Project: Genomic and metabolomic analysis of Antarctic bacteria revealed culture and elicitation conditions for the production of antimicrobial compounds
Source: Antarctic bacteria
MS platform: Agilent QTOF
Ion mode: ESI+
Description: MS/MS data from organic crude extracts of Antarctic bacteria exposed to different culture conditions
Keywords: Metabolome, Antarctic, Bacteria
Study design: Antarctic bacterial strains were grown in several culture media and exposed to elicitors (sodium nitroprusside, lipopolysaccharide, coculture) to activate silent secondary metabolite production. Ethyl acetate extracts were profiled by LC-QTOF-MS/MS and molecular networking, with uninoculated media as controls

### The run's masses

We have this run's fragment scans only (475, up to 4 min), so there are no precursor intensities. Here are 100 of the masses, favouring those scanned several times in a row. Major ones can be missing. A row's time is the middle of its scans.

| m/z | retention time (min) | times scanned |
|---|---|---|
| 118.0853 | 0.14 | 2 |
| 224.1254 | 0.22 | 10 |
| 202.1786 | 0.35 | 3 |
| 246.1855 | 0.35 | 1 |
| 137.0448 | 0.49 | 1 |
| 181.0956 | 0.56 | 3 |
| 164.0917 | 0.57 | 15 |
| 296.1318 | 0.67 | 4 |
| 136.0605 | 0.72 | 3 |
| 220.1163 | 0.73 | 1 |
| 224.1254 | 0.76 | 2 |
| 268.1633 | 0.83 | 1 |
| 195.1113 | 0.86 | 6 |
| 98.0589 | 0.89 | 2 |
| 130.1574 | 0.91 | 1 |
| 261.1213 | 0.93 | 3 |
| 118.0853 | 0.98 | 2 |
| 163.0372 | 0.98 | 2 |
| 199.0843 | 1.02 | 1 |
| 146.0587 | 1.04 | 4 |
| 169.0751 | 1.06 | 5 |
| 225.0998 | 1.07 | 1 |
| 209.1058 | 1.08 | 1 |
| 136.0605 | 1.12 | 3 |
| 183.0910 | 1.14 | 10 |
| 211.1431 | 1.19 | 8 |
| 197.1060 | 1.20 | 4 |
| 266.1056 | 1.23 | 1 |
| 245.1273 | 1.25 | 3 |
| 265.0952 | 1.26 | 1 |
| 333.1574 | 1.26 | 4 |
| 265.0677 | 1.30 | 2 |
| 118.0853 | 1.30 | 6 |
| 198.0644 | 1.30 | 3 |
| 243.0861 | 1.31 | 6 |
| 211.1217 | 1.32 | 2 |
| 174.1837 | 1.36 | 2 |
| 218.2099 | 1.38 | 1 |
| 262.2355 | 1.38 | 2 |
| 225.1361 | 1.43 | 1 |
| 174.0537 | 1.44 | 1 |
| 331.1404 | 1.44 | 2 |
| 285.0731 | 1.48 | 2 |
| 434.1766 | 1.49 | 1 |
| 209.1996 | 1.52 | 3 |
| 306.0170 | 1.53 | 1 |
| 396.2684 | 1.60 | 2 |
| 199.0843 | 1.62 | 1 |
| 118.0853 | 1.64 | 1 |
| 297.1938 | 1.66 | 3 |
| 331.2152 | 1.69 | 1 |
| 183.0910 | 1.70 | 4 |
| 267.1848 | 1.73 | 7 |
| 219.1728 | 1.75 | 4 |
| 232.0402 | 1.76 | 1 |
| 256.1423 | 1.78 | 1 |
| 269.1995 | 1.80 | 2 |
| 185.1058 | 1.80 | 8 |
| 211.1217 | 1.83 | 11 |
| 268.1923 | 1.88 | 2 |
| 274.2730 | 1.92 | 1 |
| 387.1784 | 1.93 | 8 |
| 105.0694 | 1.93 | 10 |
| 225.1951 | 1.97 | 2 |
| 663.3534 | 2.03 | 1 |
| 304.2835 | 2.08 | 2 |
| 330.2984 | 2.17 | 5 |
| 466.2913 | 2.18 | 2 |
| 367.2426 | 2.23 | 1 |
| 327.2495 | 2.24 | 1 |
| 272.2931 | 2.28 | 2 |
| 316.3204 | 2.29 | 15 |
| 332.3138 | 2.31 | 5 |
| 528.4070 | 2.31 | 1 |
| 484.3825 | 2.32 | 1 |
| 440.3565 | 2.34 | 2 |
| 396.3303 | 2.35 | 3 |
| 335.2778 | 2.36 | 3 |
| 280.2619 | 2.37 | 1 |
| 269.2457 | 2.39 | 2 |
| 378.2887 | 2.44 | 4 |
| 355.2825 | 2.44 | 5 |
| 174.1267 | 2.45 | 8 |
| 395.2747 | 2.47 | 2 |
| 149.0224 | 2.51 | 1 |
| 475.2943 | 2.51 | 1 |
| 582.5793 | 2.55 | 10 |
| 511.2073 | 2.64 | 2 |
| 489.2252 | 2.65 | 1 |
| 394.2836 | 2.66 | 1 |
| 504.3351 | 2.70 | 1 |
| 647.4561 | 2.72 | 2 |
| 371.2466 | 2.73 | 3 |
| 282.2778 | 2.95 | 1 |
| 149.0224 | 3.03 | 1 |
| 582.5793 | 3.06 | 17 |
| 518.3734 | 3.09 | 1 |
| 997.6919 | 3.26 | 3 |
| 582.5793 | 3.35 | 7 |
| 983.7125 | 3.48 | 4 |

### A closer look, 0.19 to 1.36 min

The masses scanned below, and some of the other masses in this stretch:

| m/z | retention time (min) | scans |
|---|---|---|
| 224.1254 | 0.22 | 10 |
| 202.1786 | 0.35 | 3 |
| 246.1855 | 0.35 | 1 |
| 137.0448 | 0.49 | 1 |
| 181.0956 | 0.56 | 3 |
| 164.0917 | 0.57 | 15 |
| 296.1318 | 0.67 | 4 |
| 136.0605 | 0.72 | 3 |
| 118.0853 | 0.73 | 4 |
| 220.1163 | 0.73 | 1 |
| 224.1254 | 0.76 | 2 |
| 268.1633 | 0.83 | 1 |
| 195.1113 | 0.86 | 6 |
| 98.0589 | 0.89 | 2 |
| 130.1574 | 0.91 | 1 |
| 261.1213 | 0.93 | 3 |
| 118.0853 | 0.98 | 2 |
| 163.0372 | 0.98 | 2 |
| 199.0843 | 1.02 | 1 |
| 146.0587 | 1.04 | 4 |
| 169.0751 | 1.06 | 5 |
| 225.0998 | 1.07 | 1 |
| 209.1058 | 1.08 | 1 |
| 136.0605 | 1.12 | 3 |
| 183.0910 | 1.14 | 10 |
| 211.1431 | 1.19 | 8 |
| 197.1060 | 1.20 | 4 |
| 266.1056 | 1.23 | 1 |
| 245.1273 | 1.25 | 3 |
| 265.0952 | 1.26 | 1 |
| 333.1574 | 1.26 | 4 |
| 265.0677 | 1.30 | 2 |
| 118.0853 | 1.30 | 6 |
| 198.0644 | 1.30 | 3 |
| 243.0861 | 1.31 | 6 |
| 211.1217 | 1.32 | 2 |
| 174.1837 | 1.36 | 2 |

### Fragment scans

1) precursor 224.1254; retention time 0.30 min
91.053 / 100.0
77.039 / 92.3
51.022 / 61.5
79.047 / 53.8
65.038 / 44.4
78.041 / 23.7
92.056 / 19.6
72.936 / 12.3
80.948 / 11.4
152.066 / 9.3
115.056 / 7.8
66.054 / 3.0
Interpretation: Composition C12H18NO3+; not identified further. A better scan would help confirm this. Confidence 0.92.
Peak formulas, by exact mass: 91.053 = C7H7+ | 77.039 = C6H5+ | 65.038 = C5H5+ | 51.022 = C4H3+

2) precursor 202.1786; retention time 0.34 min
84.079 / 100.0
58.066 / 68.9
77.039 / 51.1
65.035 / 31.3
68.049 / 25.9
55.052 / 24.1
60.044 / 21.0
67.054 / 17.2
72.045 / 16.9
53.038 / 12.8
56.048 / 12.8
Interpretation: C11H24NO2+; most likely C11H23NO2 as [M+H]+. No structure assigned. Confidence 0.85.
Peak formulas, by exact mass: 77.039 = C6H5+ | 72.045 = C3H6NO+ | 68.049 = C4H6N+ | 67.054 = C5H7+ | 60.044 = C2H6NO+ | 58.066 = C3H8N+ | 56.048 = C3H6N+ | 53.038 = C4H5+
Ranked candidates for C11H23NO2 [M+H]+: 1-(2,2-diethoxyethyl)piperidine, CCOC(CN1CCCCC1)OCC 0.12 | not listed 0.88

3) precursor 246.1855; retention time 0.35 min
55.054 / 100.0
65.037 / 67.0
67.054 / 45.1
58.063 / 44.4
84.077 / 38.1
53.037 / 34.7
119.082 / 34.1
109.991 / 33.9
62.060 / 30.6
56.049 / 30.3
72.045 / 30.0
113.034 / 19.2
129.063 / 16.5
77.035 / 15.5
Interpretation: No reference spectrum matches. Formula candidates: C16H24NO+, score 0.66. If C16H24NO+: assigned ions: 72.045 C3H6NO+, 67.054 C5H7+, 65.037 C5H5+, 62.060 C2H8NO+, 56.049 C3H6N+, 55.054 C4H7+, 53.037 C4H5+.

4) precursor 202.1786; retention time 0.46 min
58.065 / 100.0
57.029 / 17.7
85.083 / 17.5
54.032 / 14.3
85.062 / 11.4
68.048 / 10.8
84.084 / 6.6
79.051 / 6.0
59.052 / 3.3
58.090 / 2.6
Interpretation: C11H24NO2+; most likely C11H23NO2 as [M+H]+. No structure assigned. Confidence 0.84.
Peak formulas, by exact mass: 68.048 = C4H6N+ | 58.065 = C3H8N+ | 54.032 = C3H4N+

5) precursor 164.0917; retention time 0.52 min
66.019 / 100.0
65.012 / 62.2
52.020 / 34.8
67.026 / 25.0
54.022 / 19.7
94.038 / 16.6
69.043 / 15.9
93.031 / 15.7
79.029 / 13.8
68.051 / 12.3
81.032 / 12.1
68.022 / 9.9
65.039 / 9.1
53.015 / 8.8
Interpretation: Composition C7H10N5+; not identified further. Confidence 1.00.
Peak formulas, by exact mass: 94.038 = C4H4N3+ loss of C3H6N2 | 79.029 = C4H3N2+ loss of C3H7N3 | 69.043 = C3H5N2+ loss of C4H5N3 | 68.051 = C4H6N+ loss of C3H4N4 | 65.012 = C3HN2+ loss of C4H9N3 | 53.015 = C2HN2+

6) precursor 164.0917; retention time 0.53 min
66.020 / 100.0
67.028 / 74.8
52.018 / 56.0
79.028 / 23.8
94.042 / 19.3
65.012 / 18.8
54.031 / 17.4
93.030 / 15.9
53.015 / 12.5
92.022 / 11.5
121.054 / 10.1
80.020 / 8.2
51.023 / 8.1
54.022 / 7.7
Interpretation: Likely 6-dimethylaminopurine, CN(C)c1ncnc2nc[nH]c12 (C7H9N5, [M+H]+). Confidence 0.85.
Peak formulas, by exact mass: 79.028 = C4H3N2+ loss of C3H7N3 | 67.028 = C3H3N2+ loss of C4H7N3 | 65.012 = C3HN2+ loss of C4H9N3 | 53.015 = C2HN2+ | 52.018 = C3H2N+ | 51.023 = C4H3+
Ranked candidates for C7H9N5 [M+H]+: 6-dimethylaminopurine, CN(C)c1ncnc2nc[nH]c12 0.85 | not listed 0.15

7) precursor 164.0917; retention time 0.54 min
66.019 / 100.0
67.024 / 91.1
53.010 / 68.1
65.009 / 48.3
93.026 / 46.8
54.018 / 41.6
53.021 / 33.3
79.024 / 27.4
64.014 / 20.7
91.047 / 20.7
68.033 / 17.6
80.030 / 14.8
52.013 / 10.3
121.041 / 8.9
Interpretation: Composition C7H10N5+; not identified further. A better scan would help confirm this. Some main peaks are unassigned, so the spectrum may be mixed.

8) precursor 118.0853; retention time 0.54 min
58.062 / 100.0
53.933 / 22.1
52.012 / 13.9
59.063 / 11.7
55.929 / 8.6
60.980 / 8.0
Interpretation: Composition C5H12NO2+; not identified further. A better scan would help confirm this. Some main peaks are unassigned, so the spectrum may be mixed.

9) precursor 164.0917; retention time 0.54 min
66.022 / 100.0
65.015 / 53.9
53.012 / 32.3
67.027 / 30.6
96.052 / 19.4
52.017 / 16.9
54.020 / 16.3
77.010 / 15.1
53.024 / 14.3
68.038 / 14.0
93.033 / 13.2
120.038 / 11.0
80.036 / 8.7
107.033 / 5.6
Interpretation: Likely 6-dimethylaminopurine, CN(C)c1ncnc2nc[nH]c12 (C7H9N5, [M+H]+). Confidence 0.86.
Peak formulas, by exact mass: 65.015 = C3HN2+ loss of C4H9N3 | 53.012 = C2HN2+ | 52.017 = C3H2N+
Ranked candidates for C7H9N5 [M+H]+: 6-dimethylaminopurine, CN(C)c1ncnc2nc[nH]c12 0.86 | not listed 0.14

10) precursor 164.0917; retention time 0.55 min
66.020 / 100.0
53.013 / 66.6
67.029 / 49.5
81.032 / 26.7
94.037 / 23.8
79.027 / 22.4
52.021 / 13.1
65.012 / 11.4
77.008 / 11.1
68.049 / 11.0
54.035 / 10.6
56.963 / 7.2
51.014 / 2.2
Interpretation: Likely 6-dimethylaminopurine, CN(C)c1ncnc2nc[nH]c12 (C7H9N5, [M+H]+). Confidence 0.84.
Peak formulas, by exact mass: 79.027 = C4H3N2+ loss of C3H7N3 | 68.049 = C4H6N+ loss of C3H4N4 | 67.029 = C3H3N2+ loss of C4H7N3 | 65.012 = C3HN2+ loss of C4H9N3 | 54.035 = C3H4N+ | 53.013 = C2HN2+
Ranked candidates for C7H9N5 [M+H]+: 6-dimethylaminopurine, CN(C)c1ncnc2nc[nH]c12 0.84 | not listed 0.16

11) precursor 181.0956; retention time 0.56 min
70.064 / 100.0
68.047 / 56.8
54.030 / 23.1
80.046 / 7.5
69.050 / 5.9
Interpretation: Composition C9H13N2O2+; not identified further. A better scan would help confirm this. Confidence 0.95.
Peak formulas, by exact mass: 70.064 = C4H8N+

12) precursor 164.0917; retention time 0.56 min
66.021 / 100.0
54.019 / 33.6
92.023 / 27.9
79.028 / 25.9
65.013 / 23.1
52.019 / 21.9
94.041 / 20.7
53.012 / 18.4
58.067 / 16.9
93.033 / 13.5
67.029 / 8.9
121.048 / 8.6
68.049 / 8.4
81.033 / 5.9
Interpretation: Likely 6-dimethylaminopurine, CN(C)c1ncnc2nc[nH]c12 (C7H9N5, [M+H]+). Confidence 0.85.
Peak formulas, by exact mass: 92.023 = C4H2N3+ loss of C3H8N2 | 79.028 = C4H3N2+ loss of C3H7N3 | 68.049 = C4H6N+ loss of C3H4N4 | 67.029 = C3H3N2+ loss of C4H7N3 | 65.013 = C3HN2+ loss of C4H9N3 | 53.012 = C2HN2+ | 52.019 = C3H2N+
Ranked candidates for C7H9N5 [M+H]+: 6-dimethylaminopurine, CN(C)c1ncnc2nc[nH]c12 0.85 | not listed 0.15

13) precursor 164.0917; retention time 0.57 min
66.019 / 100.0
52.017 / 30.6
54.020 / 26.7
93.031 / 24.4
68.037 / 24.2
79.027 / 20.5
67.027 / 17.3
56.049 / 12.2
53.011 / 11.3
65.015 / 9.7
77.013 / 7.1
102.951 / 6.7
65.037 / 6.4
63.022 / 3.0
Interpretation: Composition C7H10N5+; not identified further. Confidence 1.00.
Peak formulas, by exact mass: 79.027 = C4H3N2+ loss of C3H7N3 | 77.013 = C4HN2+ loss of C3H9N3 | 56.049 = C3H6N+ | 52.017 = C3H2N+

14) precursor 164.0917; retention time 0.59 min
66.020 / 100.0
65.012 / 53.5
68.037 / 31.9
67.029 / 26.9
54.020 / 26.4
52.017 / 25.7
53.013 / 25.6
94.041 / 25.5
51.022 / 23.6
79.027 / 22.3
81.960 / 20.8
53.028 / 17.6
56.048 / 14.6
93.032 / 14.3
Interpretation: Likely 6-dimethylaminopurine, CN(C)c1ncnc2nc[nH]c12 (C7H9N5, [M+H]+). Confidence 0.84.
Peak formulas, by exact mass: 94.041 = C4H4N3+ loss of C3H6N2 | 67.029 = C3H3N2+ loss of C4H7N3 | 65.012 = C3HN2+ loss of C4H9N3 | 56.048 = C3H6N+ | 53.013 = C2HN2+ | 52.017 = C3H2N+ | 51.022 = C4H3+
Ranked candidates for C7H9N5 [M+H]+: 6-dimethylaminopurine, CN(C)c1ncnc2nc[nH]c12 0.84 | not listed 0.16

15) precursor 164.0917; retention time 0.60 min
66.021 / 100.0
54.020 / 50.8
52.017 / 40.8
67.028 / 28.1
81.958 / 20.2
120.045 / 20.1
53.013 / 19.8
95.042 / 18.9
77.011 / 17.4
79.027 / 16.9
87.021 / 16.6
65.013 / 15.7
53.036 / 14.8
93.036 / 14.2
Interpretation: Likely 6-dimethylaminopurine, CN(C)c1ncnc2nc[nH]c12 (C7H9N5, [M+H]+). Confidence 0.77.
Peak formulas, by exact mass: 79.027 = C4H3N2+ loss of C3H7N3 | 67.028 = C3H3N2+ loss of C4H7N3 | 65.013 = C3HN2+ loss of C4H9N3 | 53.013 = C2HN2+ | 52.017 = C3H2N+
Ranked candidates for C7H9N5 [M+H]+: 6-dimethylaminopurine, CN(C)c1ncnc2nc[nH]c12 0.77 | N,N-dimethylpurin-4-amine, CN(C)C12N=CN=CC1=NC=N2 0.05 | not listed 0.18

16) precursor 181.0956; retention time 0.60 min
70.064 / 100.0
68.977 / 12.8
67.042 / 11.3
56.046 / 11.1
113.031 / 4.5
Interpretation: Ion formula probably C9H13N2O2+. Confidence 0.83.
Peak formulas, by exact mass: 70.064 = C4H8N+

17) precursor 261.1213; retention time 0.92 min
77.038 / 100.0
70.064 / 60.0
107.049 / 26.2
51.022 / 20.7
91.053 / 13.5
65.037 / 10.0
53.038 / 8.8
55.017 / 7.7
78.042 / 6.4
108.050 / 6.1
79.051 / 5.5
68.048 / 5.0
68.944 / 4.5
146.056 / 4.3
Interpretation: cyclo(tyrosyl-prolyl), O=C1NC(Cc2ccc(O)cc2)C(=O)N2CCCC12 or a close isomer (C14H16N2O3, [M+H]+). Confidence 0.91. Class: Carboxylic acids and derivatives.
Peak formulas, by exact mass: 107.049 = C7H7O+ | 91.053 = C7H7+ | 77.038 = C6H5+ | 70.064 = C4H8N+ | 68.048 = C4H6N+ | 55.017 = C3H3O+ | 53.038 = C4H5+ | 51.022 = C4H3+

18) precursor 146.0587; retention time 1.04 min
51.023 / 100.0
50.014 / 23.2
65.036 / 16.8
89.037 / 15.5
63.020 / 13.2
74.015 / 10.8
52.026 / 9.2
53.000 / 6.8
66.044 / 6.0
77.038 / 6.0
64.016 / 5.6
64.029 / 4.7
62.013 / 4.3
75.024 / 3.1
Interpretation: Composition C9H8NO+; not identified further. Confidence 1.00.
Peak formulas, by exact mass: 89.037 = C7H5+ loss of C2H3NO | 77.038 = C6H5+ loss of C3H3NO | 53.000 = C3HO+ loss of C6H7N | 51.023 = C4H3+ loss of C5H5NO

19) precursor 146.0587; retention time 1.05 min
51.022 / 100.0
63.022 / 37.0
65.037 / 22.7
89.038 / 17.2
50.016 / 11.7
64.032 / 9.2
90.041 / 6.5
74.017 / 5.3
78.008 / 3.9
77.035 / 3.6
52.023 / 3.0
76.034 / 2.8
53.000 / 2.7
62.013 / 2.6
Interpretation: Composition C9H8NO+; not identified further. Confidence 1.00.
Peak formulas, by exact mass: 89.038 = C7H5+ loss of C2H3NO | 65.037 = C5H5+ loss of C4H3NO | 63.022 = C5H3+ loss of C4H5NO | 51.022 = C4H3+ loss of C5H5NO

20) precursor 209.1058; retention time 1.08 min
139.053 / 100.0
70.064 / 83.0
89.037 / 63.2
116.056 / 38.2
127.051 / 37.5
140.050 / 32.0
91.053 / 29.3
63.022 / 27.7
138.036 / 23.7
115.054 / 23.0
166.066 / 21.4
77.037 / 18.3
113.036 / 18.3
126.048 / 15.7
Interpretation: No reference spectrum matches. Formula candidates: C14H13N2+, score 0.75. The first would be C14H12N2 as [M+H]+. If C14H13N2+: peaks explained: 166.066 C12H8N+, 140.050 C10H6N+, 139.053 C11H7+, 115.054 C9H7+, 91.053 C7H7+, 89.037 C7H5+, 77.037 C6H5+, 70.064 C4H8N+, 63.022 C5H3+.

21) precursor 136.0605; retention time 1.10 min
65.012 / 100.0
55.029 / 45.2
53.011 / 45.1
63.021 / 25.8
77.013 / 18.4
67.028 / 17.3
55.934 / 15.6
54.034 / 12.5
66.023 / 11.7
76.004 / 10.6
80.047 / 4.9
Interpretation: Composition C5H6N5+; not identified further. Confidence 1.00.
Peak formulas, by exact mass: 77.013 = C4HN2+ loss of CH5N3 | 67.028 = C3H3N2+ loss of C2H3N3 | 65.012 = C3HN2+ loss of C2H5N3 | 55.029 = C2H3N2+ loss of C3H3N3 | 54.034 = C3H4N+ loss of C2H2N4

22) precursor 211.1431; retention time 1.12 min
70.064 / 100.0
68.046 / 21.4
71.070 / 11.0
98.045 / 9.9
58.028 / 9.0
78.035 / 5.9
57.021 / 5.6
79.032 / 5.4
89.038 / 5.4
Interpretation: C11H19N2O2+; most likely C11H18N2O2 as [M+H]+. No structure assigned. Confidence 0.94. Class: Carboxylic acids and derivatives.
Peak formulas, by exact mass: 89.038 = C7H5+ | 78.035 = C5H4N+ | 70.064 = C4H8N+ | 58.028 = C2H4NO+
Ranked candidates for C11H18N2O2 [M+H]+: Cyclo(proline-leucine), CC(C)CC1NC(=O)C2CCCN2C1=O 0.49 | not listed 0.51

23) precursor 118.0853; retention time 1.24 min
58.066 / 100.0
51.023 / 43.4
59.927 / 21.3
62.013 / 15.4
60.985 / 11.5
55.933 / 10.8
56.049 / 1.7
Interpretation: Composition C5H12NO2+; not identified further. Confidence 0.91.
Peak formulas, by exact mass: 58.066 = C3H8N+ loss of C2H4O2 | 51.023 = C4H3+

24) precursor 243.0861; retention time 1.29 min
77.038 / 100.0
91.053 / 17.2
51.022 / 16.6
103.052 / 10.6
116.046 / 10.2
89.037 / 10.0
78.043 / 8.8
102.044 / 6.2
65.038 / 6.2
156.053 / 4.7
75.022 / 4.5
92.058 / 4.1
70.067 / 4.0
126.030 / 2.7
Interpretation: Tentative: lumichrome (C12H10N4O2, [M+H]+), c1(=O)[nH]c(=O)[nH]c2nc3cc(C)c(C)cc3nc12, or a close isomer.
Peak formulas, by exact mass: 116.046 = C3H6N3O2+ | 91.053 = C7H7+ | 89.037 = C7H5+ | 77.038 = C6H5+ | 65.038 = C5H5+ | 51.022 = C4H3+

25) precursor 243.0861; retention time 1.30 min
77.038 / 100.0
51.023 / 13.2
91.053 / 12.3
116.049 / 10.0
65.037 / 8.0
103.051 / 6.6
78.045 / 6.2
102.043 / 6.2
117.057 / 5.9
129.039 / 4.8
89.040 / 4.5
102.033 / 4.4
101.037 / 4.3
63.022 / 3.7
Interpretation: lumichrome, C12H10N4O2, [M+H]+, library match (level 2). SMILES Cc1cc2nc3[nH]c(=O)[nH]c(=O)c3nc2cc1C.
Peak formulas, by exact mass: 116.049 = C8H6N+ | 102.033 = C7H4N+ | 101.037 = C8H5+ | 91.053 = C7H7+ | 77.038 = C6H5+ phenyl | 65.037 = C5H5+ | 63.022 = C5H3+ | 51.023 = C4H3+

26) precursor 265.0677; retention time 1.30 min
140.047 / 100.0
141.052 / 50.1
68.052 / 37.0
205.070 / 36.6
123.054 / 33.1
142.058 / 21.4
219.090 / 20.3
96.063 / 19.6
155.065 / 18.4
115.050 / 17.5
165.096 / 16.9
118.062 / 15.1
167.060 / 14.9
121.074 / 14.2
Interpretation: Appears at about the same time as scan 25, and the two masses fit one molecule, C12H10N4O2, as [M+H]+ there and [M+Na]+ here. The ion is then C12H10N4NaO2+.

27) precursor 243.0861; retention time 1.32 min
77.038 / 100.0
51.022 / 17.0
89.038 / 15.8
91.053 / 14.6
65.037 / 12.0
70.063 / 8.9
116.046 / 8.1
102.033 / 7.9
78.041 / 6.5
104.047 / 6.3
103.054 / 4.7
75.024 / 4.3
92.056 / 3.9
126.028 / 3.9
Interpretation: C12H10N4O2, [M+H]+: lumichrome or an isomer (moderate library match). Cc1cc2nc3[nH]c(=O)[nH]c(=O)c3nc2cc1C.
Peak formulas, by exact mass: 116.046 = C3H6N3O2+ | 103.054 = C8H7+ | 102.033 = C7H4N+ | 91.053 = C7H7+ | 89.038 = C7H5+ | 77.038 = C6H5+ | 65.037 = C5H5+ | 51.022 = C4H3+

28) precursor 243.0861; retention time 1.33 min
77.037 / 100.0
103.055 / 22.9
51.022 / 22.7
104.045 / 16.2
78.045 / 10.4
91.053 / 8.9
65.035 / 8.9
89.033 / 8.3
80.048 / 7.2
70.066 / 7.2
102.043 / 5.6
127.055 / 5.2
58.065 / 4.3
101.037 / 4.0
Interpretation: [M+H]+ of C12H10N4O2. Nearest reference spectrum lumichrome, Cc1cc2nc3[nH]c(=O)[nH]c(=O)c3nc2cc1C; the fit is partial, so an isomer is as likely.
Peak formulas, by exact mass: 103.055 = C8H7+ | 91.053 = C7H7+ | 77.037 = C6H5+ | 51.022 = C4H3+

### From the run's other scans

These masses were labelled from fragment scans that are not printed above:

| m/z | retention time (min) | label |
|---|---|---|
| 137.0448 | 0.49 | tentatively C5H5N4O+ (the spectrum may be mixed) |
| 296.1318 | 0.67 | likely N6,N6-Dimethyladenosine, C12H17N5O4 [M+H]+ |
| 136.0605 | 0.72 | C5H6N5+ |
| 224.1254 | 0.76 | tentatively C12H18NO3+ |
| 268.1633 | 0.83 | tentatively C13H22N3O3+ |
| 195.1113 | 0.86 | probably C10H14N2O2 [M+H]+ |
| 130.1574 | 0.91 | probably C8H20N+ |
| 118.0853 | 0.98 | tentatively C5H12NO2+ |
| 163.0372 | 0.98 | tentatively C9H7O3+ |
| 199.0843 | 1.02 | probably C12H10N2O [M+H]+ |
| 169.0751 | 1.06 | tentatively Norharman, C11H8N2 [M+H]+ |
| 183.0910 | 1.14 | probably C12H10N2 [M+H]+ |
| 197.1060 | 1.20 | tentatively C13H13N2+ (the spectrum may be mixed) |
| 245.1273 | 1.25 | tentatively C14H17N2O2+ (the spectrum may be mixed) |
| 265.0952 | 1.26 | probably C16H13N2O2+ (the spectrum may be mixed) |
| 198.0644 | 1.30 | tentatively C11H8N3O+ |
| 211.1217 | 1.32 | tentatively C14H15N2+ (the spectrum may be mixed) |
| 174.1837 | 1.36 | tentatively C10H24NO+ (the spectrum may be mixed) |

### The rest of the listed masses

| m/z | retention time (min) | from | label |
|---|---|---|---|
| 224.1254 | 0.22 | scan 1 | probably C12H18NO3+ |
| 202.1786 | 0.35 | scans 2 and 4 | probably C11H23NO2 [M+H]+ |
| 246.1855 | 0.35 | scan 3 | unlabelled |
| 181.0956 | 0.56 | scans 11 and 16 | probably C9H13N2O2+ |
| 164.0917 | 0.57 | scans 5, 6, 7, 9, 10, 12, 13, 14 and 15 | likely 6-dimethylaminopurine, C7H9N5 [M+H]+ |
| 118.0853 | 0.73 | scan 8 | probably C5H12NO2+ (the spectrum may be mixed) |
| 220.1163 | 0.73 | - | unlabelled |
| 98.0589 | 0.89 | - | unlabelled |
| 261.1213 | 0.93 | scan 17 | cyclo(tyrosyl-prolyl) or an isomer, C14H16N2O3 [M+H]+ |
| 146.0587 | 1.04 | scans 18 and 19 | C9H8NO+ |
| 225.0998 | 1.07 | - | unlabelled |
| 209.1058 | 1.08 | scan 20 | unlabelled |
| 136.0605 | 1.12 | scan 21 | C5H6N5+ |
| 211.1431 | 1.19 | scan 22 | probably C11H18N2O2 [M+H]+ |
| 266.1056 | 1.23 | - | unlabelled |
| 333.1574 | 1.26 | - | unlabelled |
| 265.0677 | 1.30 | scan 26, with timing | probably [M+Na]+ of the molecule that gives 243.0861 (putatively lumichrome) |
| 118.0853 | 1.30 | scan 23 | C5H12NO2+ |
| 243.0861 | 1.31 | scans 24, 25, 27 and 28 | putatively lumichrome, C12H10N4O2 [M+H]+ |

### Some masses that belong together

- At 1.31 min, 2 masses probably come from one molecule, putatively lumichrome (C12H10N4O2): 243.0861 [M+H]+ and 265.0677 [M+Na]+.